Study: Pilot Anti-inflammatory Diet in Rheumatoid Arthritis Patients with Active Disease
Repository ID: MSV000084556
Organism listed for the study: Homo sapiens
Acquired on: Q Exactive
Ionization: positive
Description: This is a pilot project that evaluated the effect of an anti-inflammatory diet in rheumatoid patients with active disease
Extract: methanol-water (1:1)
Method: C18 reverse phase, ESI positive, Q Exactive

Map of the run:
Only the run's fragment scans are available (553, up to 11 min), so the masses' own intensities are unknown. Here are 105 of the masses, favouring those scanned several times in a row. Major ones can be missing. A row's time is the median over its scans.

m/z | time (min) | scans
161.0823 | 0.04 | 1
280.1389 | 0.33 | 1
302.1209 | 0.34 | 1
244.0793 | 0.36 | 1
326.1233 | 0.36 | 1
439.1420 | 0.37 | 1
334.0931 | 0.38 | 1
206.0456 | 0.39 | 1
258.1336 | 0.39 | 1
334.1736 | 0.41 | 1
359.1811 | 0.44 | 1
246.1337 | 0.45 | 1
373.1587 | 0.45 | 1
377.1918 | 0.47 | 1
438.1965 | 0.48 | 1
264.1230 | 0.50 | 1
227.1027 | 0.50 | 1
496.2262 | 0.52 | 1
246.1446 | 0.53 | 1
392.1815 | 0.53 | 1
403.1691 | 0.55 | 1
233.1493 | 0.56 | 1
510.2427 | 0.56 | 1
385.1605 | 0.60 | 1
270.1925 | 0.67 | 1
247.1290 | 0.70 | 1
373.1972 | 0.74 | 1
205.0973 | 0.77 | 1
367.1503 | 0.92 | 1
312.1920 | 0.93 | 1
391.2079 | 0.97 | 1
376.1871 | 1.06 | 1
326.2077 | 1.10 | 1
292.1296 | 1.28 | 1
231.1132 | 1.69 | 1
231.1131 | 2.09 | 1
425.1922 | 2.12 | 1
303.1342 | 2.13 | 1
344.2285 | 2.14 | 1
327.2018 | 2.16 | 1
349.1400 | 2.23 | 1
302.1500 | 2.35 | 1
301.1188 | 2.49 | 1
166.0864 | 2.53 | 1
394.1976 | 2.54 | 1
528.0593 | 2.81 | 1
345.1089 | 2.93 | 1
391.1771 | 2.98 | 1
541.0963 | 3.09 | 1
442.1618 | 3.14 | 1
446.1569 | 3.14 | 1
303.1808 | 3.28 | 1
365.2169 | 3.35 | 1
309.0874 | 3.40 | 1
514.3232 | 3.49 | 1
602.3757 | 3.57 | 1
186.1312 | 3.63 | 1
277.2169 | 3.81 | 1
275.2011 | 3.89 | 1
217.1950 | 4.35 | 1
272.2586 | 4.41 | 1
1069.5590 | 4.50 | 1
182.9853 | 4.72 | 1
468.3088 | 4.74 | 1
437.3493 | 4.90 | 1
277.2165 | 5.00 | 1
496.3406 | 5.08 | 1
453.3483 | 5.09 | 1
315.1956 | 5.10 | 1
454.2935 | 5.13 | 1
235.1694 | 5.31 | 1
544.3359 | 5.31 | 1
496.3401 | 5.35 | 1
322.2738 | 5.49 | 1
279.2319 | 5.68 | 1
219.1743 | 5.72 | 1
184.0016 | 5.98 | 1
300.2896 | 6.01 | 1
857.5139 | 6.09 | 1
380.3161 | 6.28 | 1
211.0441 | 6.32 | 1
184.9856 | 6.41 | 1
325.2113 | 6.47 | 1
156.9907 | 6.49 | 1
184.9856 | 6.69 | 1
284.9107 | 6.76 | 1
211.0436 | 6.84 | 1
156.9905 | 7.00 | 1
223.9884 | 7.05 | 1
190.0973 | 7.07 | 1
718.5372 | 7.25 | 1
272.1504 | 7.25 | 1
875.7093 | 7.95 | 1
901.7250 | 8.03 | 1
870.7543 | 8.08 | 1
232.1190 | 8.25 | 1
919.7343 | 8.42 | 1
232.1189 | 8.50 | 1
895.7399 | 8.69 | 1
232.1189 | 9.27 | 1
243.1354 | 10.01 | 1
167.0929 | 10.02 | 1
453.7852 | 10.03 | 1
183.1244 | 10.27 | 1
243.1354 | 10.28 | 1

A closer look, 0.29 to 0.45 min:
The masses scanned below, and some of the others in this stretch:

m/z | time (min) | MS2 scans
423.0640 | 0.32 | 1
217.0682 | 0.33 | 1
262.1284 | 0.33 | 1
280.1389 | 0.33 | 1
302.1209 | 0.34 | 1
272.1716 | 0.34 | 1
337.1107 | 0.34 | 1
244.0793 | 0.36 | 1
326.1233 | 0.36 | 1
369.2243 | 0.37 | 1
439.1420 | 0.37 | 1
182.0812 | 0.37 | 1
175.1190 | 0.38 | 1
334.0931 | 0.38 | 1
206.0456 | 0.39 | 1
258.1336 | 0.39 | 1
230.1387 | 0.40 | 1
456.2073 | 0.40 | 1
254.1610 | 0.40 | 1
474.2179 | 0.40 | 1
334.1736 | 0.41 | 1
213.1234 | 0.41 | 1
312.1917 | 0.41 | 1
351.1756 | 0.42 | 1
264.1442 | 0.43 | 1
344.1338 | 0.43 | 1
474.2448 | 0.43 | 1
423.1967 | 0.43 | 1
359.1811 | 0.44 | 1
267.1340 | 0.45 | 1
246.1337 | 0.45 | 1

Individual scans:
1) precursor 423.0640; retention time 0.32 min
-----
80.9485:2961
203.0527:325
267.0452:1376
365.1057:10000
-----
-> Reads as metal adduct ion. Estimated probability 0.55.

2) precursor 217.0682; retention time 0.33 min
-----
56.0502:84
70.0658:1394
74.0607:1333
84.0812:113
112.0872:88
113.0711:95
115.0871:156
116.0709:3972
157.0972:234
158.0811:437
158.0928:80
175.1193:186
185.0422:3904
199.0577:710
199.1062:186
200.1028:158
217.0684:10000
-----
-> Precursor loses H2O to 199.0577, CH4O to 185.0422.

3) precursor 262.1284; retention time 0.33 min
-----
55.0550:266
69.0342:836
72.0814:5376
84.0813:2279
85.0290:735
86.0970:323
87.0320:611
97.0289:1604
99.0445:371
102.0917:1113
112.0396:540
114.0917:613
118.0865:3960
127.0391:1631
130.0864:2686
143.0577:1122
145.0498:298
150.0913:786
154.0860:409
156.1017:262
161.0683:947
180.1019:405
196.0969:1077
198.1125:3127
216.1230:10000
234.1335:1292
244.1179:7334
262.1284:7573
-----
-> Ion formula C11H20NO6+; adduct and structure open. Estimated probability 1.00. Likely class: Carboxylic acids and derivatives.
Peak formulas, by exact mass: 262.1284 C11H20NO6+ precursor; 244.1179 C11H18NO5+ (H2O lost); 234.1335 C10H20NO5+ (CO lost); 216.1230 C10H18NO4+ (CH2O2 lost); 198.1125 C10H16NO3+ (CH2O2 + H2O lost); 196.0969 C10H14NO3+; 180.1019 C10H14NO2+; 154.0860 C8H12NO2+; 150.0913 C9H12NO+; 130.0864 C6H12NO2+; 127.0391 C6H7O3+; 118.0865 C5H12NO2+; 114.0917 C6H12NO+; 112.0396 C5H6NO2+; 102.0917 C5H12NO+; 97.0289 C5H5O2+; 85.0290 C4H5O2+; 84.0813 C5H10N+; 72.0814 C4H10N+; 69.0342 C4H5O+

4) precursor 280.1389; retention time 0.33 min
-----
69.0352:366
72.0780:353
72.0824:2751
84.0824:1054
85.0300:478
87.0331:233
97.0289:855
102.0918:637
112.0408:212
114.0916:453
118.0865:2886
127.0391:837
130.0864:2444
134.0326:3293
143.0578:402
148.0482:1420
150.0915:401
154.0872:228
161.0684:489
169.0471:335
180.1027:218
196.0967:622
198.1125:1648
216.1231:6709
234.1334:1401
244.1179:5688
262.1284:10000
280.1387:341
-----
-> C11H22NO7+; most likely C11H21NO7 as [M+H]+. No structure assigned. Estimated probability 0.97. Likely class: Carboxylic acids and derivatives.
Ranked candidates for C11H21NO7 [M+H]+: N-(1-Deoxy-1-fructosyl)valine, CC(C)C(NCC1(O)OC(CO)C(O)C1O)C(=O)O, p=0.15; CC(C)C(NCC(=O)C(O)C(O)C(O)CO)C(=O)O, p=0.08; N-(1-deoxy-fructopyranos-1-yl)-valine betaine, CC(C)C(NCC1(O)OCC(O)C(O)C1O)C(=O)O, p=0.07; other, p=0.70
Peak formulas, by exact mass: 280.1387 C11H22NO7+ precursor; 262.1284 C11H20NO6+ (H2O lost); 244.1179 C11H18NO5+ (2 H2O lost); 234.1334 C10H20NO5+ (CH2O2 lost); 216.1231 C10H18NO4+ (CH2O2 + H2O lost); 198.1125 C10H16NO3+; 196.0967 C10H14NO3+; 150.0915 C9H12NO+; 130.0864 C6H12NO2+; 127.0391 C6H7O3+; 118.0865 C5H12NO2+; 114.0916 C6H12NO+; 102.0918 C5H12NO+; 97.0289 C5H5O2+

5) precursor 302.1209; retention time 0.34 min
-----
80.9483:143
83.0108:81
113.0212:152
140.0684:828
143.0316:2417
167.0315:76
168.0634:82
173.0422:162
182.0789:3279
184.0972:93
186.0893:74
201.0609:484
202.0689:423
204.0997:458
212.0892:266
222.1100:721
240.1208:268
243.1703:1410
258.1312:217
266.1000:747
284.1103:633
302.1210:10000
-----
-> Appears at about the same time as scan 4, and together they fit one molecule, C11H21NO7, as [M+H]+ there and [M+Na]+ here. So this ion is probably C11H21NNaO7+.
Ranked candidates for C11H21NO7 [M+Na]+: CC(C)C(NC(C=O)C(O)C(O)C(O)CO)C(=O)O, p=0.13; N-(1-deoxy-fructopyranos-1-yl)-valine betaine, CC(C)C(NCC1(O)OCC(O)C(O)C1O)C(=O)O, p=0.05; other, p=0.82
Peak formulas, by exact mass: 302.1210 C11H21NNaO7+ precursor; 284.1103 C11H19NNaO6+ (H2O lost); 258.1312 C10H21NNaO5+ (CO2 lost); 240.1208 C10H19NNaO4+ (CH2O3 lost); 222.1100 C10H17NNaO3+ (CH4O4 lost); 212.0892 C8H15NNaO4+ (C3H6O3 lost); 202.0689 C6H13NNaO5+; 182.0789 C7H13NNaO3+; 173.0422 C5H10NaO5+; 143.0316 C4H8NaO4+; 140.0684 C5H11NNaO2+; 113.0212 C3H6NaO3+

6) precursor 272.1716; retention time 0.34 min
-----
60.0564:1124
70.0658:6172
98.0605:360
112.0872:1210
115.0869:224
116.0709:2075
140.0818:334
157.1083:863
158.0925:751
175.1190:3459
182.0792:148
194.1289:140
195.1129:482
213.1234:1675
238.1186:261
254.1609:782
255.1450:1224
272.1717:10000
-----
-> [M+H]+ of Prolylarginine (C11H21N5O3); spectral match. N=C(N)NCCCC(NC(=O)C1CCCN1)C(=O)O. Class: Organic acids and derivatives / Carboxylic acids and derivatives.
Peak formulas, by exact mass: 272.1717 C11H22N5O3+ precursor; 255.1450 C11H19N4O3+ (NH3 lost); 254.1609 C11H20N5O2+ (H2O lost); 213.1234 C10H17N2O3+ (CH5N3 lost); 195.1129 C10H15N2O2+ (CH7N3O lost); 194.1289 C10H16N3O+ (CH6N2O2 lost); 175.1190 C6H15N4O2+ (C5H7NO lost); 158.0925 C6H12N3O2+; 157.1083 C6H13N4O+; 140.0818 C6H10N3O+; 116.0709 C5H10NO2+; 115.0869 C5H11N2O+; 112.0872 C5H10N3+; 98.0605 C5H8NO+; 70.0658 C4H8N+ pyrrolinium (proline/pyrrolidine immonium)

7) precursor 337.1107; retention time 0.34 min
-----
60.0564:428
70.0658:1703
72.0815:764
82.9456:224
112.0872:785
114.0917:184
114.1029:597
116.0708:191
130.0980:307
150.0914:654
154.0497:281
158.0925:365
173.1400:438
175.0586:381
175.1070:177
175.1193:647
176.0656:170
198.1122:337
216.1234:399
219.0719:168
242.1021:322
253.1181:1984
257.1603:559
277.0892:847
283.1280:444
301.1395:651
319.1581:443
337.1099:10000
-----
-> Precursor loses C2H4O2 to 277.0892, C6H10O5 to 175.0586. Fragments with one fitting formula: 158.0925 C6H12N3O2+, 116.0708 C5H10NO2+, 114.1029 C5H12N3+, 114.0917 C6H12NO+, 112.0872 C5H10N3+, 72.0815 C4H10N+, 70.0658 C4H8N+.

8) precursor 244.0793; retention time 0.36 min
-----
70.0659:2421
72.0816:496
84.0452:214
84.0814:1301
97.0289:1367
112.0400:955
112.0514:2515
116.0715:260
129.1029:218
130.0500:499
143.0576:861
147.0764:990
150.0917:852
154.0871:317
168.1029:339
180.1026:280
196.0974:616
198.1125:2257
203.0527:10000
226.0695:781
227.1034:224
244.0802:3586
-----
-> Ion formula probably C8H15NNaO6+. Estimated probability 0.66.
Ranked candidates for C8H15NO6 [M+Na]+: N-acetylglucosamine, CC(=O)NC1C(O)OC(CO)C(O)C1O, p=0.10; other, p=0.90
Peak formulas, by exact mass: 244.0802 C8H15NNaO6+ precursor; 226.0695 C8H13NNaO5+ (H2O lost); 203.0527 C6H12NaO6+ (C2H3N lost); 130.0500 C5H8NO3+; 112.0400 C5H6NO2+; 97.0289 C5H5O2+; 84.0814 C5H10N+; 72.0816 C4H10N+; 70.0659 C4H8N+

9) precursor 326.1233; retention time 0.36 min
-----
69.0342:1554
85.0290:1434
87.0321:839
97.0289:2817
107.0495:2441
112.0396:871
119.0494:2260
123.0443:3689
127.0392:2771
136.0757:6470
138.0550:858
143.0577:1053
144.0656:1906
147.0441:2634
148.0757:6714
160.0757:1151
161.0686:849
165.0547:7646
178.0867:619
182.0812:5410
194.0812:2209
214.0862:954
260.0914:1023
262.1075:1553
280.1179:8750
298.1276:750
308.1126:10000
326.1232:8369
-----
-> Likely N-Fructosyl tyrosine, O=C(O)C(Cc1ccc(O)cc1)NCC1(O)OC(CO)C(O)C1O or a close isomer (C15H21NO8, [M+H-H2O]+). Estimated probability 0.72. Likely class: Carboxylic acids and derivatives.
Ranked candidates for C15H21NO8 [M+H-H2O]+: N-Fructosyl tyrosine, O=C(O)C(Cc1ccc(O)cc1)NCC1(O)OC(CO)C(O)C1O, p=0.25; N-(1-deoxy-fructopyranos-1-yl)-tyrosine betaine, O=C(O)C(Cc1ccc(O)cc1)NCC1(O)OCC(O)C(O)C1O, p=0.12; O=C(O)C(Cc1ccc(O)cc1)NCC(=O)C(O)C(O)C(O)CO, p=0.08; O=C(O)C(Cc1ccc(O)cc1)NC1(CO)OC(CO)C(O)C1O, p=0.07; other, p=0.48
Peak formulas, by exact mass: 326.1232 C15H20NO7+ precursor; 308.1126 C15H18NO6+ (H2O lost); 280.1179 C14H18NO5+ (CH2O2 lost); 262.1075 C14H16NO4+ (CH2O2 + H2O lost); 260.0914 C14H14NO4+; 214.0862 C13H12NO2+; 194.0812 C10H12NO3+; 182.0812 C9H12NO3+; 178.0867 C10H12NO2+; 165.0547 C9H9O3+; 160.0757 C10H10NO+; 148.0757 C9H10NO+; 147.0441 C9H7O2+; 144.0656 C6H10NO3+; 138.0550 C7H8NO2+; 136.0757 C8H10NO+; 127.0392 C6H7O3+; 123.0443 C7H7O2+; 119.0494 C8H7O+; 112.0396 C5H6NO2+; 107.0495 C7H7O+; 97.0289 C5H5O2+; 85.0290 C4H5O2+; 69.0342 C4H5O+

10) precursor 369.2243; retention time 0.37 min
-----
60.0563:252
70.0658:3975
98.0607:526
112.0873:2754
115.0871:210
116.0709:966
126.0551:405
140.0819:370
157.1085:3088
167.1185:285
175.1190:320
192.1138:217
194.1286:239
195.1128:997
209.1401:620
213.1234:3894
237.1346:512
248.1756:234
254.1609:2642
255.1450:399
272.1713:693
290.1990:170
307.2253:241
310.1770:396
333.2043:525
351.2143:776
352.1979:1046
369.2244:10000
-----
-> Likely H-arg-pro-pro-oh sulfate salt, NC(N)=NCCCC(N)C(=O)N1CCCC1C(=O)N1CCCC1C(=O)O or a close isomer (C16H28N6O4, [M+H]+). Estimated probability 0.76. Likely class: Polypeptides.
Peak formulas, by exact mass: 369.2244 C16H29N6O4+ precursor; 352.1979 C16H26N5O4+ (NH3 lost); 351.2143 C16H27N6O3+ (H2O lost); 333.2043 C16H25N6O2+ (2 H2O lost); 310.1770 C15H24N3O4+ (CH5N3 lost); 307.2253 C15H27N6O+ (CH2O3 lost); 290.1990 C15H24N5O+ (CH5NO3 lost); 272.1713 C11H22N5O3+ (C5H7NO lost); 255.1450 C11H19N4O3+; 254.1609 C11H20N5O2+; 248.1756 C14H22N3O+; 237.1346 C11H17N4O2+; 213.1234 C10H17N2O3+; 209.1401 C10H17N4O+; 195.1128 C10H15N2O2+; 194.1286 C10H16N3O+; 192.1138 C10H14N3O+; 175.1190 C6H15N4O2+; 167.1185 C9H15N2O+; 157.1085 C6H13N4O+; 140.0819 C6H10N3O+; 126.0551 C6H8NO2+; 116.0709 C5H10NO2+; 115.0871 C5H11N2O+; 112.0873 C5H10N3+; 98.0607 C5H8NO+; 70.0658 C4H8N+

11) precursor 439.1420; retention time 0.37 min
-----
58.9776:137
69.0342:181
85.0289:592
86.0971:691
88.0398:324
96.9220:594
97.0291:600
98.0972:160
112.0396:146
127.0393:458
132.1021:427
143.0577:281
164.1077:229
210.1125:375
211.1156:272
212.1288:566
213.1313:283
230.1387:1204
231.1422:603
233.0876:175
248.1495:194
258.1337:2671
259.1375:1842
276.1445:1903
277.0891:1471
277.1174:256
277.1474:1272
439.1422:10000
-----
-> Precursor loses C6H10O5 to 277.0891. Fragments with one fitting formula: 164.1077 C10H14NO+, 132.1021 C6H14NO2+, 127.0393 C6H7O3+, 112.0396 C5H6NO2+, 98.0972 C6H12N+, 97.0291 C5H5O2+, 88.0398 C3H6NO2+, 86.0971 C5H12N+, 85.0289 C4H5O2+, 69.0342 C4H5O+.

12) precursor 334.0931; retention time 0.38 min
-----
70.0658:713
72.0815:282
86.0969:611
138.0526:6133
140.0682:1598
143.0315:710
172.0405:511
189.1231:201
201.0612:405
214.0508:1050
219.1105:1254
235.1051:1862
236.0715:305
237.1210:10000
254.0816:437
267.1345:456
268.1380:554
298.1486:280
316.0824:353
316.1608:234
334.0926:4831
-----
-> Ranked ion formulas (unconfirmed): C11H21NNaO7S+ 0.56. Top candidate: [M+Na]+ of C11H21NO7S. If C11H21NNaO7S+: assigned ions: 254.0816 C10H17NNaO3S+, 214.0508 C7H13NNaO3S+, 143.0315 C4H8NaO4+, 140.0682 C5H11NNaO2+, 138.0526 C5H9NNaO2+, 86.0969 C5H12N+, 70.0658 C4H8N+.

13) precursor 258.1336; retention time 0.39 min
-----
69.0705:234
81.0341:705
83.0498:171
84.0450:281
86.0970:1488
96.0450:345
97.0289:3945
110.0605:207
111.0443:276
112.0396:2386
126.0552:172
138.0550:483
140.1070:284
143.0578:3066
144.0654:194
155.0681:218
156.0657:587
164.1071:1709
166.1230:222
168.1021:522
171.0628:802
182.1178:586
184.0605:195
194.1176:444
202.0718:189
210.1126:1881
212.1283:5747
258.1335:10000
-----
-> Ion formula C12H20NO5+; adduct and structure open. Estimated probability 0.99. Likely class: Carboxylic acids and derivatives.
Peak formulas, by exact mass: 258.1335 C12H20NO5+ precursor; 212.1283 C11H18NO3+ (CH2O2 lost); 210.1126 C11H16NO3+ (CH4O2 lost); 194.1176 C11H16NO2+ (CH2O2 + H2O lost); 182.1178 C10H16NO2+ (C2H4O3 lost); 168.1021 C9H14NO2+ (C3H6O3 lost); 164.1071 C10H14NO+ (C2H6O4 lost); 156.0657 C7H10NO3+; 140.1070 C8H14NO+; 138.0550 C7H8NO2+; 112.0396 C5H6NO2+; 111.0443 C6H7O2+; 97.0289 C5H5O2+; 96.0450 C5H6NO+; 86.0970 C5H12N+; 84.0450 C4H6NO+; 81.0341 C5H5O+; 69.0705 C5H9+

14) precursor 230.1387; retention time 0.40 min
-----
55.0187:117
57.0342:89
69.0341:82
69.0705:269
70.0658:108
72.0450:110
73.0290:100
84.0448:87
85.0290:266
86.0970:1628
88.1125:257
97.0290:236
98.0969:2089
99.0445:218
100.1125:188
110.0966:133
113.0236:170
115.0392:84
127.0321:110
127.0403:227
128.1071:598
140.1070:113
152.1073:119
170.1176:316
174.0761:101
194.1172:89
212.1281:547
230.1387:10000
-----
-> Ion formula C11H20NO4+; adduct and structure open. Estimated probability 0.99.
Peak formulas, by exact mass: 230.1387 C11H20NO4+ precursor; 212.1281 C11H18NO3+ (H2O lost); 194.1172 C11H16NO2+ (2 H2O lost); 174.0761 C7H12NO4+ (C4H8 lost); 170.1176 C9H16NO2+ (C2H4O2 lost); 152.1073 C9H14NO+ (C2H6O3 lost); 140.1070 C8H14NO+ (C3H6O3 lost); 128.1071 C7H14NO+; 115.0392 C5H7O3+; 113.0236 C5H5O3+; 110.0966 C7H12N+; 100.1125 C6H14N+; 99.0445 C5H7O2+; 98.0969 C6H12N+; 97.0290 C5H5O2+; 88.1125 C5H14N+; 86.0970 C5H12N+; 85.0290 C4H5O2+; 84.0448 C4H6NO+; 73.0290 C3H5O2+; 72.0450 C3H6NO+; 70.0658 C4H8N+; 69.0705 C5H9+; 57.0342 C3H5O+; 55.0187 C3H3O+

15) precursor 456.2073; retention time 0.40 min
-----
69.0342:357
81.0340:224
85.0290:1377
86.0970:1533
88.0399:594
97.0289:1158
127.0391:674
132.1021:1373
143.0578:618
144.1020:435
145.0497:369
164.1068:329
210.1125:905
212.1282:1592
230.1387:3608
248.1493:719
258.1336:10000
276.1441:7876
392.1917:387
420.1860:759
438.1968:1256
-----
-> Ion formula C18H34NO12+; adduct and structure open. Estimated probability 1.00.
Peak formulas, by exact mass: 438.1968 C18H32NO11+ (H2O lost); 420.1860 C18H30NO10+ (2 H2O lost); 276.1441 C12H22NO6+; 258.1336 C12H20NO5+; 248.1493 C11H22NO5+; 230.1387 C11H20NO4+; 212.1282 C11H18NO3+; 210.1125 C11H16NO3+; 144.1020 C7H14NO2+; 132.1021 C6H14NO2+; 127.0391 C6H7O3+; 97.0289 C5H5O2+; 88.0399 C3H6NO2+; 86.0970 C5H12N+; 85.0290 C4H5O2+

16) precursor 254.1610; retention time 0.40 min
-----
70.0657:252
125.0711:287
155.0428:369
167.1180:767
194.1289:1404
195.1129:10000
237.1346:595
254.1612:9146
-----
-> Elutes with scan 6, and the two masses fit one molecule, C11H21N5O3, as [M+H]+ there and [M+H-H2O]+ here. The ion is then C11H20N5O2+.
Peak formulas, by exact mass: 254.1612 C11H20N5O2+ precursor; 237.1346 C11H17N4O2+ (NH3 lost); 195.1129 C10H15N2O2+ (CH5N3 lost); 194.1289 C10H16N3O+ (CH4N2O lost); 167.1180 C9H15N2O+ (C2H5N3O lost)

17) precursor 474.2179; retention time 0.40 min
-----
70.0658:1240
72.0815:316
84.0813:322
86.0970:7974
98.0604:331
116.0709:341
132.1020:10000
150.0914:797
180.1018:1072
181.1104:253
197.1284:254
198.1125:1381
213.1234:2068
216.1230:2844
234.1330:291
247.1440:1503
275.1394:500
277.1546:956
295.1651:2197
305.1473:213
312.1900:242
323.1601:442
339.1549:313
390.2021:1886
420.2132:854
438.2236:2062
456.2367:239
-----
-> Ion formula probably C18H36NO13+. This ion alone may not settle the call. Estimated probability 0.82.
Peak formulas, by exact mass: 216.1230 C10H18NO4+; 198.1125 C10H16NO3+; 180.1018 C10H14NO2+; 150.0914 C9H12NO+; 132.1020 C6H14NO2+; 86.0970 C5H12N+; 70.0658 C4H8N+

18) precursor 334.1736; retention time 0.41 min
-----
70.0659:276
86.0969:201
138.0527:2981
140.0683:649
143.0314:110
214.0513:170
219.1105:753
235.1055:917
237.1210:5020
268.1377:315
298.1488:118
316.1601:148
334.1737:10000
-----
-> Likely Val-pro-pro, CC(C)C(N)C(=O)N1CCCC1C(=O)N1CCCC1C(=O)O or a close isomer (C15H25N3O4, [M+Na]+). Estimated probability 0.74. Likely class: Polypeptides.
Peak formulas, by exact mass: 334.1737 C15H25N3NaO4+ precursor; 237.1210 C10H18N2NaO3+ (C5H7NO lost); 235.1055 C10H16N2NaO3+ (C5H9NO lost); 219.1105 C10H16N2NaO2+; 140.0683 C5H11NNaO2+; 138.0527 C5H9NNaO2+; 86.0969 C5H12N+; 70.0659 C4H8N+

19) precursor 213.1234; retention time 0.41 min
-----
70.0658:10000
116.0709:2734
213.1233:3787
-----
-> Tentatively Pro-Pro, O=C(O)C1CCCN1C(=O)C1CCCN1 or a related isomer (C10H16N2O3, [M+H]+). Estimated probability 0.68. Likely class: Carboxylic acids and derivatives.
Peak formulas, by exact mass: 213.1233 C10H17N2O3+ precursor; 116.0709 C5H10NO2+ (C5H7NO lost); 70.0658 C4H8N+

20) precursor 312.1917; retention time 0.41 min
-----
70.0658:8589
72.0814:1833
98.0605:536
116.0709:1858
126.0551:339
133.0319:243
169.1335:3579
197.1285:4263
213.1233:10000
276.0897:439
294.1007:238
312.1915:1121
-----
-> Comes out with scan 18, and together they fit one molecule, C15H25N3O4, as [M+Na]+ there and [M+H]+ here. Level 2: Val-pro-pro | C15H25N3O4 | [M+H]+ | CC(C)C(N)C(=O)N1CCCC1C(=O)N1CCCC1C(=O)O. (Polypeptides).
Peak formulas, by exact mass: 312.1915 C15H26N3O4+ precursor; 213.1233 C10H17N2O3+ (C5H9NO lost); 197.1285 C10H17N2O2+; 169.1335 C9H17N2O+; 116.0709 C5H10NO2+; 72.0814 C4H10N+ valine immonium; 70.0658 C4H8N+ pyrrolinium (proline/pyrrolidine immonium)

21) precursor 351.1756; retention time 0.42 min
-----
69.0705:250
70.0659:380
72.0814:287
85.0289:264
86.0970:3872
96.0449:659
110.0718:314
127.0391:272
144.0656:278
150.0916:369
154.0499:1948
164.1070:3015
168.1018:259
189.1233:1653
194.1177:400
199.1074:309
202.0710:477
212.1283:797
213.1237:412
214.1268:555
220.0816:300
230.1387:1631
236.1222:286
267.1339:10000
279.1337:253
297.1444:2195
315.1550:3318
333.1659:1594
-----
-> C14H27N2O8+; most likely C14H26N2O8 as [M+H]+. No structure assigned. Estimated probability 0.99. Likely class: Carboxylic acids and derivatives.
Ranked candidates for C14H26N2O8 [M+H]+: CC(C)CC(NCC(=O)C(O)C(O)C(O)CO)C(=O)NCC(=O)O (in silico), p=0.10; CC(C)CC(NC(C=O)C(O)C(O)C(O)CO)C(=O)NCC(=O)O (in silico), p=0.03; other, p=0.87
Peak formulas, by exact mass: 333.1659 C14H25N2O7+ (H2O lost); 315.1550 C14H23N2O6+ (2 H2O lost); 297.1444 C14H21N2O5+ (3 H2O lost); 267.1339 C13H19N2O4+; 230.1387 C11H20NO4+; 213.1237 C10H17N2O3+; 212.1283 C11H18NO3+; 202.0710 C8H12NO5+; 194.1177 C11H16NO2+; 189.1233 C8H17N2O3+; 164.1070 C10H14NO+; 154.0499 C7H8NO3+; 96.0449 C5H6NO+; 86.0970 C5H12N+

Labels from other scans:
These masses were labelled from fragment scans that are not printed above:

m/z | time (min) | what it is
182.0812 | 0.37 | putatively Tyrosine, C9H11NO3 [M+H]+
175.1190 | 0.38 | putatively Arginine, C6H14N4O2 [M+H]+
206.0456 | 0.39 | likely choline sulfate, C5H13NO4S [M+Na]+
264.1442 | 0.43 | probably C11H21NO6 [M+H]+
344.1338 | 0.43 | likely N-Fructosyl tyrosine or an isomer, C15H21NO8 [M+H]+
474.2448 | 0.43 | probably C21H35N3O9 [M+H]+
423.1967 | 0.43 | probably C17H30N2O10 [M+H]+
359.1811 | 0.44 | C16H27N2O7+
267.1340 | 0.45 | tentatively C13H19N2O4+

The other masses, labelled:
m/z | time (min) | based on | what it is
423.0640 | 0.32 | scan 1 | probably a metal adduct ion
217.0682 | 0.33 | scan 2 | no label
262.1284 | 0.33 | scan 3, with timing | probably [M+H-H2O]+ of the molecule that gives 280.1389 (C11H21NO7)
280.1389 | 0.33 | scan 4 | probably C11H21NO7 [M+H]+
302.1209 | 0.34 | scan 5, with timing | probably [M+Na]+ of the molecule that gives 280.1389 (C11H21NO7)
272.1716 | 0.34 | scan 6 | putatively Prolylarginine, C11H21N5O3 [M+H]+
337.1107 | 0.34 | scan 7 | no label
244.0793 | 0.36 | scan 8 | tentatively C8H15NNaO6+
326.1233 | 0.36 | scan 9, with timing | probably [M+H-H2O]+ of the molecule that gives 344.1338 (likely N-Fructosyl tyrosine or an isomer)
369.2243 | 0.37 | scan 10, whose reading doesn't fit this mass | no label
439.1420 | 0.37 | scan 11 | no label
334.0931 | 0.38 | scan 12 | no label
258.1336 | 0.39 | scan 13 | C12H20NO5+
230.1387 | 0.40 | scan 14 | C11H20NO4+
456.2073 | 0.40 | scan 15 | C18H34NO12+
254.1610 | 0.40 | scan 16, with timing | probably [M+H-H2O]+ of the molecule that gives 272.1716 (putatively Prolylarginine)
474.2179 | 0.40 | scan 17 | tentatively C18H36NO13+
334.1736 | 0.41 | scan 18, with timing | probably [M+Na]+ of the molecule that gives 312.1917 (putatively Val-pro-pro)
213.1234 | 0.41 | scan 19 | tentatively Pro-Pro or an isomer, C10H16N2O3 [M+H]+
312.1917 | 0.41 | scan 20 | putatively Val-pro-pro, C15H25N3O4 [M+H]+
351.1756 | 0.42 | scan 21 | probably C14H26N2O8 [M+H]+
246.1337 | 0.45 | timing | probably [M+H-H2O]+ of the molecule that gives 264.1442 (C11H21NO6)

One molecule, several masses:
- At 0.33 min, 3 masses probably come from one molecule, C11H21NO7: 280.1389 [M+H]+, 302.1209 [M+Na]+ and 262.1284 [M+H-H2O]+.
- At 0.34 min, 2 masses probably come from one molecule, putatively Prolylarginine (C11H21N5O3): 272.1716 [M+H]+ and 254.1610 [M+H-H2O]+.
- At 0.41 min, 2 masses probably come from one molecule, putatively Val-pro-pro (C15H25N3O4): 312.1917 [M+H]+ and 334.1736 [M+Na]+.
- At 0.43 min, 2 masses probably come from one molecule, C11H21NO6: 264.1442 [M+H]+ and 246.1337 [M+H-H2O]+.
- At 0.43 min, 2 masses probably come from one molecule, likely N-Fructosyl tyrosine or an isomer (C15H21NO8): 344.1338 [M+H]+ and 326.1233 [M+H-H2O]+.